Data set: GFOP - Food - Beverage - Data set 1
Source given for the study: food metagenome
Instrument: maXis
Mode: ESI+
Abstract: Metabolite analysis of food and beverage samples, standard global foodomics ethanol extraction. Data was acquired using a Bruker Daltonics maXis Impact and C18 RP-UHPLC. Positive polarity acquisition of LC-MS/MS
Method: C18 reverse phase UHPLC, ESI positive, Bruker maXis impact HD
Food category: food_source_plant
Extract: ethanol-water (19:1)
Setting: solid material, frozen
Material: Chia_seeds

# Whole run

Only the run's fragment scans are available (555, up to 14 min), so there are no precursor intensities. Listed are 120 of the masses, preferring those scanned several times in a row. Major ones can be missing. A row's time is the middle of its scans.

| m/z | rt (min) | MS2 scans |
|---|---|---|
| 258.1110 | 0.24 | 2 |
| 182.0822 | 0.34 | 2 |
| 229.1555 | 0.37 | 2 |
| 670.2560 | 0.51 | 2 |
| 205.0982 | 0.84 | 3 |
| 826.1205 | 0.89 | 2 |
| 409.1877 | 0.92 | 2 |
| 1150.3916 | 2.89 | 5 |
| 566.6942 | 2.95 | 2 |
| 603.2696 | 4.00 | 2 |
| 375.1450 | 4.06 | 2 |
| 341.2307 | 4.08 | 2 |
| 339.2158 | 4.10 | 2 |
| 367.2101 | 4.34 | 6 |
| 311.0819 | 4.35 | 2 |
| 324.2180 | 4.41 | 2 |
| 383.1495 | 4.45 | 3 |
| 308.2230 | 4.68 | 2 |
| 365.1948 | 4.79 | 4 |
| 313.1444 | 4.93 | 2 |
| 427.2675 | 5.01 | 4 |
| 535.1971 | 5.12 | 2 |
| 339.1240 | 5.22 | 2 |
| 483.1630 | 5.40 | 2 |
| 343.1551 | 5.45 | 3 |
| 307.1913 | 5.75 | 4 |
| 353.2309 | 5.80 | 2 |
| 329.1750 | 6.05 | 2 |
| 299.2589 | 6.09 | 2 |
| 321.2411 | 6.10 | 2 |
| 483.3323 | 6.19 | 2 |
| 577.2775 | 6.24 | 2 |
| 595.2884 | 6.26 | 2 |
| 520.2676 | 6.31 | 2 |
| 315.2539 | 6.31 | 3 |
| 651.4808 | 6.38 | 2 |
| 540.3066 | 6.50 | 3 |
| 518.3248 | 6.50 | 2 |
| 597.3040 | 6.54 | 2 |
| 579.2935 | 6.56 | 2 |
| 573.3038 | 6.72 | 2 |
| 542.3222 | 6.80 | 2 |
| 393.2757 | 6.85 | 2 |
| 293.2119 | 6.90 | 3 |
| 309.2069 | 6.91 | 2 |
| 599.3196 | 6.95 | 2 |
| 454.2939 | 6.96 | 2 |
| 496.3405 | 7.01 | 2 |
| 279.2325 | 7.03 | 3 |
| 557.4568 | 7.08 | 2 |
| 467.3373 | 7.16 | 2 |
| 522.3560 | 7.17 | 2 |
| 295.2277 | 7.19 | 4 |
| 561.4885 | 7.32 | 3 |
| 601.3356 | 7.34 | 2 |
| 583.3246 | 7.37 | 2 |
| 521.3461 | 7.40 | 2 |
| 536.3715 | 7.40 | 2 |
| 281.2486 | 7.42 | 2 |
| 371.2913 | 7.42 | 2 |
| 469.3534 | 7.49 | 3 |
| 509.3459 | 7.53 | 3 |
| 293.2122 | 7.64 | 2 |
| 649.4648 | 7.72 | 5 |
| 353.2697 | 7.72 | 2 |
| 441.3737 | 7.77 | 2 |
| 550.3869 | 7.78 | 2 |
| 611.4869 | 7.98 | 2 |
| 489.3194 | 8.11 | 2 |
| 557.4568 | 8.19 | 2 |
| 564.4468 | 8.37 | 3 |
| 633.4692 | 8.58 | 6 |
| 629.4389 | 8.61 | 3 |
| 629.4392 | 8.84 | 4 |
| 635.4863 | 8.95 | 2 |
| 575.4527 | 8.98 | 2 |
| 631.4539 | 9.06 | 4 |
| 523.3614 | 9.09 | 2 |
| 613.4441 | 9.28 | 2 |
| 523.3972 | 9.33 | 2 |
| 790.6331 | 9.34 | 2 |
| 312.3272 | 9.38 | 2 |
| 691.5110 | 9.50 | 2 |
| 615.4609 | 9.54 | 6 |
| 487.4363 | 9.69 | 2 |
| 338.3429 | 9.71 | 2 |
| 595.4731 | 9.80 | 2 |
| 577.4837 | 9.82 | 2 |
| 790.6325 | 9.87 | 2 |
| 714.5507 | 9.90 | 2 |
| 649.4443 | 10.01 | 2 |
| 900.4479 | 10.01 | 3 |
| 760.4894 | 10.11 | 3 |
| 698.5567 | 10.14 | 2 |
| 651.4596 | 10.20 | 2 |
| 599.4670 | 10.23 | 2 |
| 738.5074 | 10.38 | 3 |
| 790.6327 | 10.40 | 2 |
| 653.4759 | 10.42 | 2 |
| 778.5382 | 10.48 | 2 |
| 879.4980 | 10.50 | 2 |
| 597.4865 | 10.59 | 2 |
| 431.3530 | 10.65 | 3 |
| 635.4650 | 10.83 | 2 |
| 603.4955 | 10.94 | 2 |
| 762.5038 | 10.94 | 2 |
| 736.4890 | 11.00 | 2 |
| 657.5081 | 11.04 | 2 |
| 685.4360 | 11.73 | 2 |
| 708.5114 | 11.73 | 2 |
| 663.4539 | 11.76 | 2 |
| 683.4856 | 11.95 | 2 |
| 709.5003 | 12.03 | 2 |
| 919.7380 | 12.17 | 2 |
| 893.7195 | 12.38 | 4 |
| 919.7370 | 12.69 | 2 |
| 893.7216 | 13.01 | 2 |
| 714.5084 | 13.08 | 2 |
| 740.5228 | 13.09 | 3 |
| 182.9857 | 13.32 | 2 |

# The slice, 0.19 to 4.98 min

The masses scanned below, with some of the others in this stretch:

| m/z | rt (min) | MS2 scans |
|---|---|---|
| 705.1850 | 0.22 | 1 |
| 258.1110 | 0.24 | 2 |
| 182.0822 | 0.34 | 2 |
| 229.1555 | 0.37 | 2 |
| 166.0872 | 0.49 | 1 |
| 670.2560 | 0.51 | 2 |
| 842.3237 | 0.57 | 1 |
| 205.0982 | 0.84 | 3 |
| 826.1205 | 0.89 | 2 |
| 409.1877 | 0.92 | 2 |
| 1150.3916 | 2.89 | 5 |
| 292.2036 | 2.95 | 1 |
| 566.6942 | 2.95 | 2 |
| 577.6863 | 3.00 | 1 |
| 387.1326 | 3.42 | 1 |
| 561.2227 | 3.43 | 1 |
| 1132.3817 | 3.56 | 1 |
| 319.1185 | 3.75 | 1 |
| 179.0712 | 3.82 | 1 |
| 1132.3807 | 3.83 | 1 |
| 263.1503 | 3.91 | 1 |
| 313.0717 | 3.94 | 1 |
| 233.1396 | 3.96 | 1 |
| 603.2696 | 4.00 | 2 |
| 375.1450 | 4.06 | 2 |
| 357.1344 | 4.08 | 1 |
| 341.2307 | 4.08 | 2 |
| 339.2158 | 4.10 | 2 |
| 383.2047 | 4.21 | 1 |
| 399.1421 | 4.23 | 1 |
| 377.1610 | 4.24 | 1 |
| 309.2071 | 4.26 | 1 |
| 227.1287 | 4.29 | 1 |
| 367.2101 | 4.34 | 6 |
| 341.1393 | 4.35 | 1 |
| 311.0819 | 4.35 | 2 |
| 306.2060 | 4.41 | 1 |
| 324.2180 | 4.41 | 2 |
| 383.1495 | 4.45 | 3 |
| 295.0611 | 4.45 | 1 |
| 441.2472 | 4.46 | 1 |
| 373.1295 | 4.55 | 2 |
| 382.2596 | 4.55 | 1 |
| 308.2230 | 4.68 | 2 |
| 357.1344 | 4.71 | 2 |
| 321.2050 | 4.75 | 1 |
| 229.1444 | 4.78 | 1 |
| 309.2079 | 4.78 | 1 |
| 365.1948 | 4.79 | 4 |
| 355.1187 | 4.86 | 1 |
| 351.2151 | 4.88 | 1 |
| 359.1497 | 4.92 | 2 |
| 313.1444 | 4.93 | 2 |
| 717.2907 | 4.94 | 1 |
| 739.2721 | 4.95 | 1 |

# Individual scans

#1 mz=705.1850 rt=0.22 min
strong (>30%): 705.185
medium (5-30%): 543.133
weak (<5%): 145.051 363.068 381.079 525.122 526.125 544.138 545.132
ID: Likely formula C27H38O20 ([M+Na]+, ion C27H38NaO20+).
Fragment ions:
  705.185 C27H38NaO20+ precursor
  543.133 C21H28NaO15+
  525.122 C21H26NaO14+
  381.079 C24H13O5+
  145.051 C6H9O4+

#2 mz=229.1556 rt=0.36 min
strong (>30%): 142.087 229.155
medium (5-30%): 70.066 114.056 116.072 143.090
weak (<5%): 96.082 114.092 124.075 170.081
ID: Tentatively Tmap, CC(C(=O)N1CCCC1C(=O)[O-])[N+](C)(C)C (C11H21N2O3, [M]+).
Fragment ions:
  229.155 C11H21N2O3+ precursor
  142.087 C7H12NO2+ (loss of C4H9NO)
  116.072 C5H10NO2+
  114.056 C5H8NO2+
  96.082 C6H10N+
  70.066 C4H8N+
Chance of each structure:
  Tmap, CC(C(=O)N1CCCC1C(=O)[O-])[N+](C)(C)C as [M]+: 69%
  C[N+](C)(C)CCC(=O)N1CCCC1C(=O)O as [M]+ (in silico): 3%
  not listed: 28%

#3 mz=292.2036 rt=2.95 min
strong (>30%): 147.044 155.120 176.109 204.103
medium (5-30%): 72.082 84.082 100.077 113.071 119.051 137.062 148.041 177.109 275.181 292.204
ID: Composition C16H26N3O2+; not identified further.
Fragment ions:
  292.204 C16H26N3O2+ precursor
  204.103 C12H14NO2+ (loss of C4H12N2)
  176.109 C11H14NO+
  155.120 C8H15N2O+
  148.041 C8H6NO2+
  147.044 C9H7O2+
  137.062 C8H9O2+
  100.077 C5H10NO+
  72.082 C4H10N+

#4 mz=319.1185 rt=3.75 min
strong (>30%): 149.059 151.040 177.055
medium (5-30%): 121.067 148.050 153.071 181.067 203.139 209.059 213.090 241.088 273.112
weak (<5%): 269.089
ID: Likely formula C17H18O6 ([M+H]+, ion C17H19O6+).
Fragment ions:
  273.112 C16H17O4+ (loss of CH2O2)
  241.088 C15H13O3+ (loss of C2H6O3)
  181.067 C13H9O+
  177.055 C10H9O3+
  153.071 C12H9+
  151.040 C8H7O3+
Chance of each structure for C17H18O6 [M+H]+:
  COc1cc(C(=O)C(CO)c2ccc(O)c(OC)c2)ccc1O: 41%
  Erone, COc1cc(C(=O)C(CO)Oc2ccccc2OC)ccc1O: 18%
  COc1ccc(C(=O)C(O)Cc2ccc(O)c(OC)c2)c(O)c1: 7%
  COc1ccc(O)c(C(=O)C(CO)c2ccc(OC)c(O)c2)c1: 4%
  not listed: 30%

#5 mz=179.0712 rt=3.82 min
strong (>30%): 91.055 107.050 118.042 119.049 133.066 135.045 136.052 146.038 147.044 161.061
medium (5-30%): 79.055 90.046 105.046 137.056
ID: Likely formula C10H10O3 ([M+H]+, ion C10H11O3+).
Fragment ions:
  161.061 C10H9O2+ (loss of H2O)
  146.038 C9H6O2+•
  136.052 C8H8O2+•
  135.045 C8H7O2+ (loss of C2H4O)
  133.066 C9H9O+ (loss of CH2O2)
  119.049 C8H7O+ (loss of C2H4O2)
  118.042 C8H6O+•
  107.050 C7H7O+ (loss of C3H4O2)
  91.055 C7H7+ (loss of C3H4O3)
  79.055 C6H7+
Chance of each structure for C10H10O3 [M+H]+:
  Coniferyl aldehyde, COc1cc(C=CC=O)ccc1O: 15%
  3-(3-hydroxy-4-methoxyphenyl)prop-2-enal, COc1ccc(C=CC=O)cc1O: 14%
  3-(2-hydroxy-3-methoxyphenyl)prop-2-enal, COc1cccc(C=CC=O)c1O: 5%
  3-(3-hydroxy-2-methoxyphenyl)prop-2-enal, COc1c(O)cccc1C=CC=O: 4%
  not listed: 62%

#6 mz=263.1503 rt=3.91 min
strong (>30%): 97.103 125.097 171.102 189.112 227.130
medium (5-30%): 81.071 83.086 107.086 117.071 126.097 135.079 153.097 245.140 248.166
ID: C12H22O6, [M+H]+: MG 9:1;O2 or an isomer (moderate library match).
Fragment ions:
  245.140 C12H21O5+ (loss of H2O)
  227.130 C12H19O4+ (loss of 2 H2O)
  189.112 C9H17O4+ (loss of C3H6O2)
  171.102 C9H15O3+ (loss of C3H8O3)
  125.097 C8H13O+
  117.071 C9H9+
  107.086 C8H11+
  97.103 C7H13+
  83.086 C6H11+
  81.071 C6H9+

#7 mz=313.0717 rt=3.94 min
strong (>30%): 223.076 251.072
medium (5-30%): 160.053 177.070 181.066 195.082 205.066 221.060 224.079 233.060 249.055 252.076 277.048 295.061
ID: Likely formula C17H12O6 ([M+H]+, ion C17H13O6+).
Fragment ions:
  295.061 C17H11O5+ (loss of H2O)
  251.072 C16H11O3+ (loss of CH2O3)
  249.055 C16H9O3+ (loss of CH2O2 + H2O)
  223.076 C15H11O2+ (loss of C2H2O4)
  221.060 C15H9O2+ (loss of C2H4O4)
  205.066 C15H9O+
  195.082 C14H11O+
  181.066 C13H9O+
  177.070 C14H9+
  160.053 C10H8O2+•

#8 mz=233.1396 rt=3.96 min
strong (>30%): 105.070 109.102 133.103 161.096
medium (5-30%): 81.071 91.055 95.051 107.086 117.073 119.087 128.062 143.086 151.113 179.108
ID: Likely formula C11H20O5 ([M+H]+, ion C11H21O5+).
Fragment ions:
  179.108 C11H15O2+ (loss of 3 H2O)
  161.096 C11H13O+
  151.113 C10H15O+
  143.086 C11H11+
  133.103 C10H13+
  128.062 C10H8+•
  119.087 C9H11+
  109.102 C8H13+
  107.086 C8H11+
  105.070 C8H9+
  91.055 C7H7+
  81.071 C6H9+
Chance of each structure for C11H20O5 [M+H]+:
  3-hydroxyundecanedioic acid, O=C(O)CCCCCCCC(O)CC(=O)O: 45%
  not listed: 55%

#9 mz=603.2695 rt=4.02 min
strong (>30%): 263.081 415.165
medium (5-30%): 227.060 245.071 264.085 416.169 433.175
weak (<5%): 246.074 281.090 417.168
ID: Ranked ion formulas (unconfirmed): C32H40N2NaO8+ 0.10.

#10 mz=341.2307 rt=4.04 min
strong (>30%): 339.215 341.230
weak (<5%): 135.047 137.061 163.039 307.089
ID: Ranked ion formulas (unconfirmed): C23H33S+ 0.10.

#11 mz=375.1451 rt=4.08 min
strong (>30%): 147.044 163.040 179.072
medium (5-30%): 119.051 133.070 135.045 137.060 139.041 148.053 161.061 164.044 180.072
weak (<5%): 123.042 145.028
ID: Ion formula probably C20H23O7+. Another ion of the same compound would help confirm this.
Fragment ions:
  179.072 C10H11O3+
  163.040 C9H7O3+
  161.061 C10H9O2+
  147.044 C9H7O2+
  139.041 C7H7O3+
  137.060 C8H9O2+
  135.045 C8H7O2+

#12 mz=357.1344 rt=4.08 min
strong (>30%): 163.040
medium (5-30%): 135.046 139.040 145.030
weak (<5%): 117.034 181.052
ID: Composition C20H21O6+; not identified further.
Fragment ions:
  163.040 C9H7O3+
  145.030 C9H5O2+
  139.040 C7H7O3+
  135.046 C8H7O2+
  117.034 C8H5O+

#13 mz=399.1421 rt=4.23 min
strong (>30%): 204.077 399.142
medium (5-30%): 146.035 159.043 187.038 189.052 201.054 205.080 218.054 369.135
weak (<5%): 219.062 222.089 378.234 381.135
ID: Likely formula C20H24O7 ([M+Na]+, ion C20H24NaO7+).
Fragment ions:
  399.142 C20H24NaO7+ precursor
  369.135 C19H22NaO6+ (loss of CH2O)
  204.077 C10H13NaO3+•
  201.054 C10H10NaO3+
  187.038 C9H8NaO3+
  159.043 C8H8NaO2+
Chance of each structure for C20H24O7 [M+Na]+:
  COc1cc(C(=O)C(CO)Oc2ccc(CCCO)cc2OC)ccc1O (in silico): 21%
  not listed: 79%

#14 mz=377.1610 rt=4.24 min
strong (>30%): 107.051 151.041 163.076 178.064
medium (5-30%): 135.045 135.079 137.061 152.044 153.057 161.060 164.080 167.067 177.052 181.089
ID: Appears at about the same time as scan 13, and together they fit one molecule, C20H24O7, as [M+Na]+ there and [M+H]+ here. So this ion is probably C20H25O7+.
Fragment ions:
  178.064 C10H10O3+•
  163.076 C10H11O2+
  151.041 C8H7O3+
  137.061 C8H9O2+
  135.045 C8H7O2+

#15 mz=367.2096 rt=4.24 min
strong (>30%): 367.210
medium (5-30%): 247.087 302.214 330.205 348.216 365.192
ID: Ion formula probably C18H32NaO6+. A better scan would help confirm this.

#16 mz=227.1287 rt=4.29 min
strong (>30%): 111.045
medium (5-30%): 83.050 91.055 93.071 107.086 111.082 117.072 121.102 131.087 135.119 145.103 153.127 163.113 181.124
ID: Likely formula C12H18O4 ([M+H]+, ion C12H19O4+).
Fragment ions:
  181.124 C11H17O2+ (loss of CH2O2)
  163.113 C11H15O+ (loss of CH2O2 + H2O)
  145.103 C11H13+
  131.087 C10H11+
  121.102 C9H13+
  117.072 C9H9+
  111.082 C7H11O+
  111.045 C6H7O2+
  107.086 C8H11+
  93.071 C7H9+
  91.055 C7H7+
  83.050 C5H7O+

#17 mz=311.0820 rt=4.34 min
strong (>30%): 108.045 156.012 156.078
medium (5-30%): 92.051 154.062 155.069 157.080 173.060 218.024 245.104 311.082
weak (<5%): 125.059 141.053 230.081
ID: Likely Sulfadimethoxine, COc1cc(NS(=O)(=O)c2ccc(N)cc2)nc(OC)n1 (C12H14N4O4S, [M+H]+).
Fragment ions:
  311.082 C12H15N4O4S+ precursor
  245.104 C12H13N4O2+ (loss of H2O2S)
  218.024 C6H8N3O4S+ from *S(=O)(=O)Nc1cc(OC)nc(OC)n1
  156.078 C6H10N3O2+ from *Nc1cc(OC)nc(OC)n1
  156.012 C6H6NO2S+ from *S(=O)(=O)c1ccc(N)cc1
  154.062 C6H8N3O2+ from *Nc1cc(OC)nc(OC)n1
  108.045 C6H6NO+
  92.051 C6H6N+ from *c1ccc(N)cc1
Chance of each structure for C12H14N4O4S [M+H]+:
  Sulfadimethoxine, COc1cc(NS(=O)(=O)c2ccc(N)cc2)nc(OC)n1: 79%
  sulphamoprine, COc1cc(OC)nc(NS(=O)(=O)c2ccc(N)cc2)n1: 9%
  Sulfadoxine, COc1ncnc(NS(=O)(=O)c2ccc(N)cc2)c1OC: 5%
  not listed: 7%

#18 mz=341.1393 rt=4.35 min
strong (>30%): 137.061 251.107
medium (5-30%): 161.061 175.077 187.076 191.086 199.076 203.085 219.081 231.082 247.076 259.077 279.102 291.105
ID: Composition C20H21O5+; not identified further.
Fragment ions:
  291.105 C19H15O3+
  279.102 C18H15O3+ (loss of C2H6O2)
  259.077 C18H11O2+
  251.107 C17H15O2+ (loss of C3H6O3)
  247.076 C17H11O2+
  231.082 C17H11O+
  219.081 C16H11O+
  199.076 C13H11O2+
  191.086 C15H11+
  187.076 C12H11O2+
  175.077 C11H11O2+
  161.061 C10H9O2+
  137.061 C8H9O2+

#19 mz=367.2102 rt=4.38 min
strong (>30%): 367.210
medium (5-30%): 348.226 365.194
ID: Ion formula probably C18H32NaO6+. A better scan would help confirm this.

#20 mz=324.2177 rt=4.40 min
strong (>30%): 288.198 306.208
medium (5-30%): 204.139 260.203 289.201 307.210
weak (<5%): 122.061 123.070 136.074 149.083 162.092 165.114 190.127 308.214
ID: Likely formula C18H29NO4 ([M+H]+, ion C18H30NO4+).
Fragment ions:
  306.208 C18H28NO3+ (loss of H2O)
  288.198 C18H26NO2+ (loss of 2 H2O)
  260.203 C17H26NO+ (loss of CH2O2 + H2O)
  204.139 C13H18NO+
  165.114 C7H17O4+

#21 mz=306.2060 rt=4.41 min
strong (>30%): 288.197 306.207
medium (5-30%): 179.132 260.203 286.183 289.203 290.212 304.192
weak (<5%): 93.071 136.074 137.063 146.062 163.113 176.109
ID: Appears at about the same time as scan 20, and together they fit one molecule, C18H29NO4, as [M+H]+ there and [M+H-H2O]+ here. So this ion is probably C18H28NO3+.
Fragment ions:
  306.207 C18H28NO3+ precursor
  288.197 C18H26NO2+ (loss of H2O)
  260.203 C17H26NO+ (loss of CH2O2)
  179.132 C11H17NO+•
  176.109 C11H14NO+
  163.113 C11H15O+
  146.062 C9H8NO+
  93.071 C7H9+

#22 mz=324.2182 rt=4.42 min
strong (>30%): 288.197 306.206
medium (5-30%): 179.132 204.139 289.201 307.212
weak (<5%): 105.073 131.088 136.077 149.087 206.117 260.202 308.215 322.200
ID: Ion formula probably C18H30NO4+. Another ion of the same compound would help confirm this.

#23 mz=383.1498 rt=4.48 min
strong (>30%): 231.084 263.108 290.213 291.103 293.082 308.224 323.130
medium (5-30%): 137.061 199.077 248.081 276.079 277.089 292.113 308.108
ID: Likely formula C22H22O6 ([M+H]+, ion C22H23O6+).
Fragment ions:
  323.130 C20H19O4+ (loss of C2H4O2)
  308.108 C19H16O4+•
  293.082 C18H13O4+ (loss of C4H10O2)
  292.113 C19H16O3+•
  291.103 C19H15O3+ (loss of C3H8O3)
  277.089 C18H13O3+
  276.079 C18H12O3+•
  263.108 C18H15O2+
  199.077 C13H11O2+
  137.061 C8H9O2+
Chance of each structure:
  COc1cc(-c2c(C)c(COC(C)=O)cc3cc(OC)c(O)cc23)ccc1O as [M+H]+ (in silico): 7%
  COc1cc(C2Oc3c(OC)cc(C=CCO)cc3C2COC(C)=O)ccc1O as [M+H-H2O]+ (in silico): 3%
  not listed: 90%

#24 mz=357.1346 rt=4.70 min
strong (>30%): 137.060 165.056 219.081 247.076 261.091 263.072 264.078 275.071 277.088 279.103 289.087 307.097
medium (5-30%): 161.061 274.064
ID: Tentatively Balanophonin, COc1cc(C2Oc3c(OC)cc(C=CC=O)cc3C2CO)ccc1O or a related isomer (C20H20O6, [M+H]+).
Fragment ions:
  307.097 C19H15O4+
  289.087 C19H13O3+
  279.103 C18H15O3+ (loss of C2H6O3)
  277.088 C18H13O3+
  275.071 C18H11O3+
  274.064 C18H10O3+•
  264.078 C17H12O3+•
  263.072 C17H11O3+
  261.091 C18H13O2+
  247.076 C17H11O2+
  219.081 C16H11O+
  165.056 C9H9O3+
  161.061 C10H9O2+
  137.060 C8H9O2+
Chance of each structure for C20H20O6 [M+H]+:
  Balanophonin, COc1cc(C2Oc3c(OC)cc(C=CC=O)cc3C2CO)ccc1O: 43%
  COc1cc2c(cc1O)-c1c(OC)cc(C=CC=O)cc1C(CO)C2O: 4%
  not listed: 53%

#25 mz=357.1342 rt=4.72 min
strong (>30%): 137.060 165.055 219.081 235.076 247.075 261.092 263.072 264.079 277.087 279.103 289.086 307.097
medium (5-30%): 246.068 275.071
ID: Tentatively Balanophonin, COc1cc(C2Oc3c(OC)cc(C=CC=O)cc3C2CO)ccc1O or a related isomer (C20H20O6, [M+H]+).
Fragment ions:
  307.097 C19H15O4+
  279.103 C18H15O3+ (loss of C2H6O3)
  277.087 C18H13O3+
  275.071 C18H11O3+
  264.079 C17H12O3+•
  263.072 C17H11O3+
  261.092 C18H13O2+
  247.075 C17H11O2+
  235.076 C16H11O2+
  219.081 C16H11O+
  165.055 C9H9O3+
  137.060 C8H9O2+
Chance of each structure for C20H20O6 [M+H]+:
  Balanophonin, COc1cc(C2Oc3c(OC)cc(C=CC=O)cc3C2CO)ccc1O: 43%
  COc1cc2c(cc1O)-c1c(OC)cc(C=CC=O)cc1C(CO)C2O: 4%
  not listed: 53%

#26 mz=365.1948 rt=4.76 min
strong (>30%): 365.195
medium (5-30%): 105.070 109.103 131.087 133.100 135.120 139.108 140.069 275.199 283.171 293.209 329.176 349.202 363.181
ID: Ion formula probably C18H30NaO6+. A better scan would help confirm this.

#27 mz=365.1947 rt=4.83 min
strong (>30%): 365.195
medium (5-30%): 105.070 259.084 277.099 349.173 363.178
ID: Ion formula probably C18H30NaO6+. A better scan would help confirm this.

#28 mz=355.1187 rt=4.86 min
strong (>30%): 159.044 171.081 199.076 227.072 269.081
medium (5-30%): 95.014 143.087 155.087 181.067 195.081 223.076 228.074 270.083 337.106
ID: Likely formula C20H18O6 ([M+H]+, ion C20H19O6+).
Fragment ions:
  269.081 C16H13O4+ (loss of C4H6O2)
  227.072 C14H11O3+
  223.076 C15H11O2+
  199.076 C13H11O2+
  195.081 C14H11O+
  171.081 C12H11O+
  159.044 C10H7O2+
  155.087 C12H11+
  143.087 C11H11+
  95.014 C5H3O2+

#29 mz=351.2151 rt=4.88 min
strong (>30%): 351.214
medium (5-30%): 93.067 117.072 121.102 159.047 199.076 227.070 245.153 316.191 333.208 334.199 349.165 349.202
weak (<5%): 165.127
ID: Ion formula probably C18H32NaO5+. This spectrum alone may not be enough to confirm it.

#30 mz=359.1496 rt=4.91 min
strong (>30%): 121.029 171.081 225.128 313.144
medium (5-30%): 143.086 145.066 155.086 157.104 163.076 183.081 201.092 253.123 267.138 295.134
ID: Likely formula C20H22O6 ([M+H]+, ion C20H23O6+).
Fragment ions:
  313.144 C19H21O4+ (loss of CH2O2)
  295.134 C19H19O3+ (loss of CH2O2 + H2O)
  253.123 C17H17O2+
  225.128 C16H17O+
  201.092 C13H13O2+
  183.081 C13H11O+
  171.081 C12H11O+
  163.076 C10H11O2+
  155.086 C12H11+
  145.066 C10H9O+
  143.086 C11H11+
  121.029 C7H5O2+

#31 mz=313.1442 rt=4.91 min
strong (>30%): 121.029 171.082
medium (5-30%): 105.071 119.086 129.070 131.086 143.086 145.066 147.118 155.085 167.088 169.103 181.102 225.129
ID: Composition C19H21O4+; not identified further.
Fragment ions:
  225.129 C16H17O+ (loss of C3H4O3)
  181.102 C14H13+
  171.082 C12H11O+
  169.103 C13H13+
  167.088 C13H11+
  147.118 C11H15+
  145.066 C10H9O+
  143.086 C11H11+
  131.086 C10H11+
  129.070 C10H9+
  121.029 C7H5O2+
  119.086 C9H11+
  105.071 C8H9+
Chance of each structure for C19H22O5 [M+H-H2O]+:
  CC1=CC(=O)CC2C1(O)CCC(C)C21CC(c2ccoc2)OC1=O: 16%
  not listed: 84%

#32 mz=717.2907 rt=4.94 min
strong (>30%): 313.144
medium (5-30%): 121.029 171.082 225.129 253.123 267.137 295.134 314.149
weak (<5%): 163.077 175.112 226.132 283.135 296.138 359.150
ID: Ion formula probably C40H45O12+.
Fragment ions:
  313.144 C19H21O4+
  295.134 C19H19O3+
  253.123 C17H17O2+
  225.129 C16H17O+
  175.112 C12H15O+
  171.082 C12H11O+
  121.029 C7H5O2+
Chance of each structure for C20H22O6 [2M+H]+:
  CC12CC(c3ccoc3)OC(=O)C1CCC13COC(=O)C1CC(=O)CC23: 13%
  not listed: 87%

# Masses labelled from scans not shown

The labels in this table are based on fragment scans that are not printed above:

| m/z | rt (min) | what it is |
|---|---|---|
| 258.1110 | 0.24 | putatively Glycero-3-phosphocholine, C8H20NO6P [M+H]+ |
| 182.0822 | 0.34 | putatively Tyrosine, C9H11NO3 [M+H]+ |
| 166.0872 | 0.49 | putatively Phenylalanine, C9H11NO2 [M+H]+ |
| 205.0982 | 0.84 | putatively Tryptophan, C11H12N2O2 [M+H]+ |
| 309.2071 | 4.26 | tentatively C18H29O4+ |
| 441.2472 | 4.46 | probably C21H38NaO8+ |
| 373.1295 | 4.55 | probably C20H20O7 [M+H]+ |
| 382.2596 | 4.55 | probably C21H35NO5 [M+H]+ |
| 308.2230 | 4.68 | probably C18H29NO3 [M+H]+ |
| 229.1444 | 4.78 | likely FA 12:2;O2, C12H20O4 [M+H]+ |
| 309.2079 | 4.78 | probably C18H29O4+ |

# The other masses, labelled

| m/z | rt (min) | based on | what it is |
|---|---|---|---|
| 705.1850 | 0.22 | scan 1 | probably C27H38O20 [M+Na]+ |
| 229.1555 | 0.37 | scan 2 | tentatively Tmap, C11H21N2O3 [M]+ |
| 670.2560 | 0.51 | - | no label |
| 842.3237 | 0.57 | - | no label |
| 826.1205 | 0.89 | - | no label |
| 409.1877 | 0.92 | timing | probably [2M+H]+ of the molecule that gives 205.0982 (putatively Tryptophan) |
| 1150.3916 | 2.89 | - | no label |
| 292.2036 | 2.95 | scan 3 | C16H26N3O2+ |
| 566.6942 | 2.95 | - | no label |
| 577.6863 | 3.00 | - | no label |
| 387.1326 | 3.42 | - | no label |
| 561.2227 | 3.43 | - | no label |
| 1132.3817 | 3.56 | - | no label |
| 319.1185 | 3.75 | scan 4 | probably C17H18O6 [M+H]+ |
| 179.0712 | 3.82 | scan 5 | probably C10H10O3 [M+H]+ |
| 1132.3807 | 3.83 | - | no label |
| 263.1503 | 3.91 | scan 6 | tentatively MG 9:1;O2 or an isomer, C12H22O6 [M+H]+ |
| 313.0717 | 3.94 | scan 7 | probably C17H12O6 [M+H]+ |
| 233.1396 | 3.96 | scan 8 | probably C11H20O5 [M+H]+ |
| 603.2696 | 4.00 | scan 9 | no label |
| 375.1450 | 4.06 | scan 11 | tentatively C20H23O7+ |
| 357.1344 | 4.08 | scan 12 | C20H21O6+ |
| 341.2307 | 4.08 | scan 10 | no label |
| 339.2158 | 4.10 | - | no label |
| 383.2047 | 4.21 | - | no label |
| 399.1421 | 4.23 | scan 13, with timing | probably [M+Na]+ of the molecule that gives 377.1610 (C20H24O7) |
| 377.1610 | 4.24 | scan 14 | probably C20H24O7 [M+H]+ |
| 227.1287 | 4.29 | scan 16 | probably C12H18O4 [M+H]+ |
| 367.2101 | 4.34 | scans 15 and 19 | tentatively C18H32NaO6+ |
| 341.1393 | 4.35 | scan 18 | C20H21O5+ |
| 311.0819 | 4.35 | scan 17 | likely Sulfadimethoxine, C12H14N4O4S [M+H]+, often an added standard |
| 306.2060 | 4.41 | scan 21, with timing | probably [M+H-H2O]+ of the molecule that gives 324.2180 (C18H29NO4) |
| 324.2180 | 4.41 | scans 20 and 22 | probably C18H29NO4 [M+H]+ |
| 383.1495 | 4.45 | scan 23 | probably C22H22O6 [M+H]+ |
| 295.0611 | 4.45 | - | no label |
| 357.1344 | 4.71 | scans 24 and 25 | tentatively Balanophonin or an isomer, C20H20O6 [M+H]+ |
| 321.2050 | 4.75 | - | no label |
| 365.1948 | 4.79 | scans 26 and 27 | tentatively C18H30NaO6+ |
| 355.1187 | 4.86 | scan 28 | probably C20H18O6 [M+H]+ |
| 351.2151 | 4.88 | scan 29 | tentatively C18H32NaO5+ |
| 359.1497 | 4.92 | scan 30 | probably C20H22O6 [M+H]+ |
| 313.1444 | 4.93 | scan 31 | C19H21O4+ |
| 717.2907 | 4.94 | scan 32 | tentatively C40H45O12+ |
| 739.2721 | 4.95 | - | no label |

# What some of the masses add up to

- At 0.84 min, 2 masses probably come from one molecule, putatively Tryptophan (C11H12N2O2): 205.0982 [M+H]+ and 409.1877 [2M+H]+.
- At 4.24 min, 2 masses probably come from one molecule, C20H24O7: 377.1610 [M+H]+ and 399.1421 [M+Na]+.
- At 4.41 min, 2 masses probably come from one molecule, C18H29NO4: 324.2180 [M+H]+ and 306.2060 [M+H-H2O]+.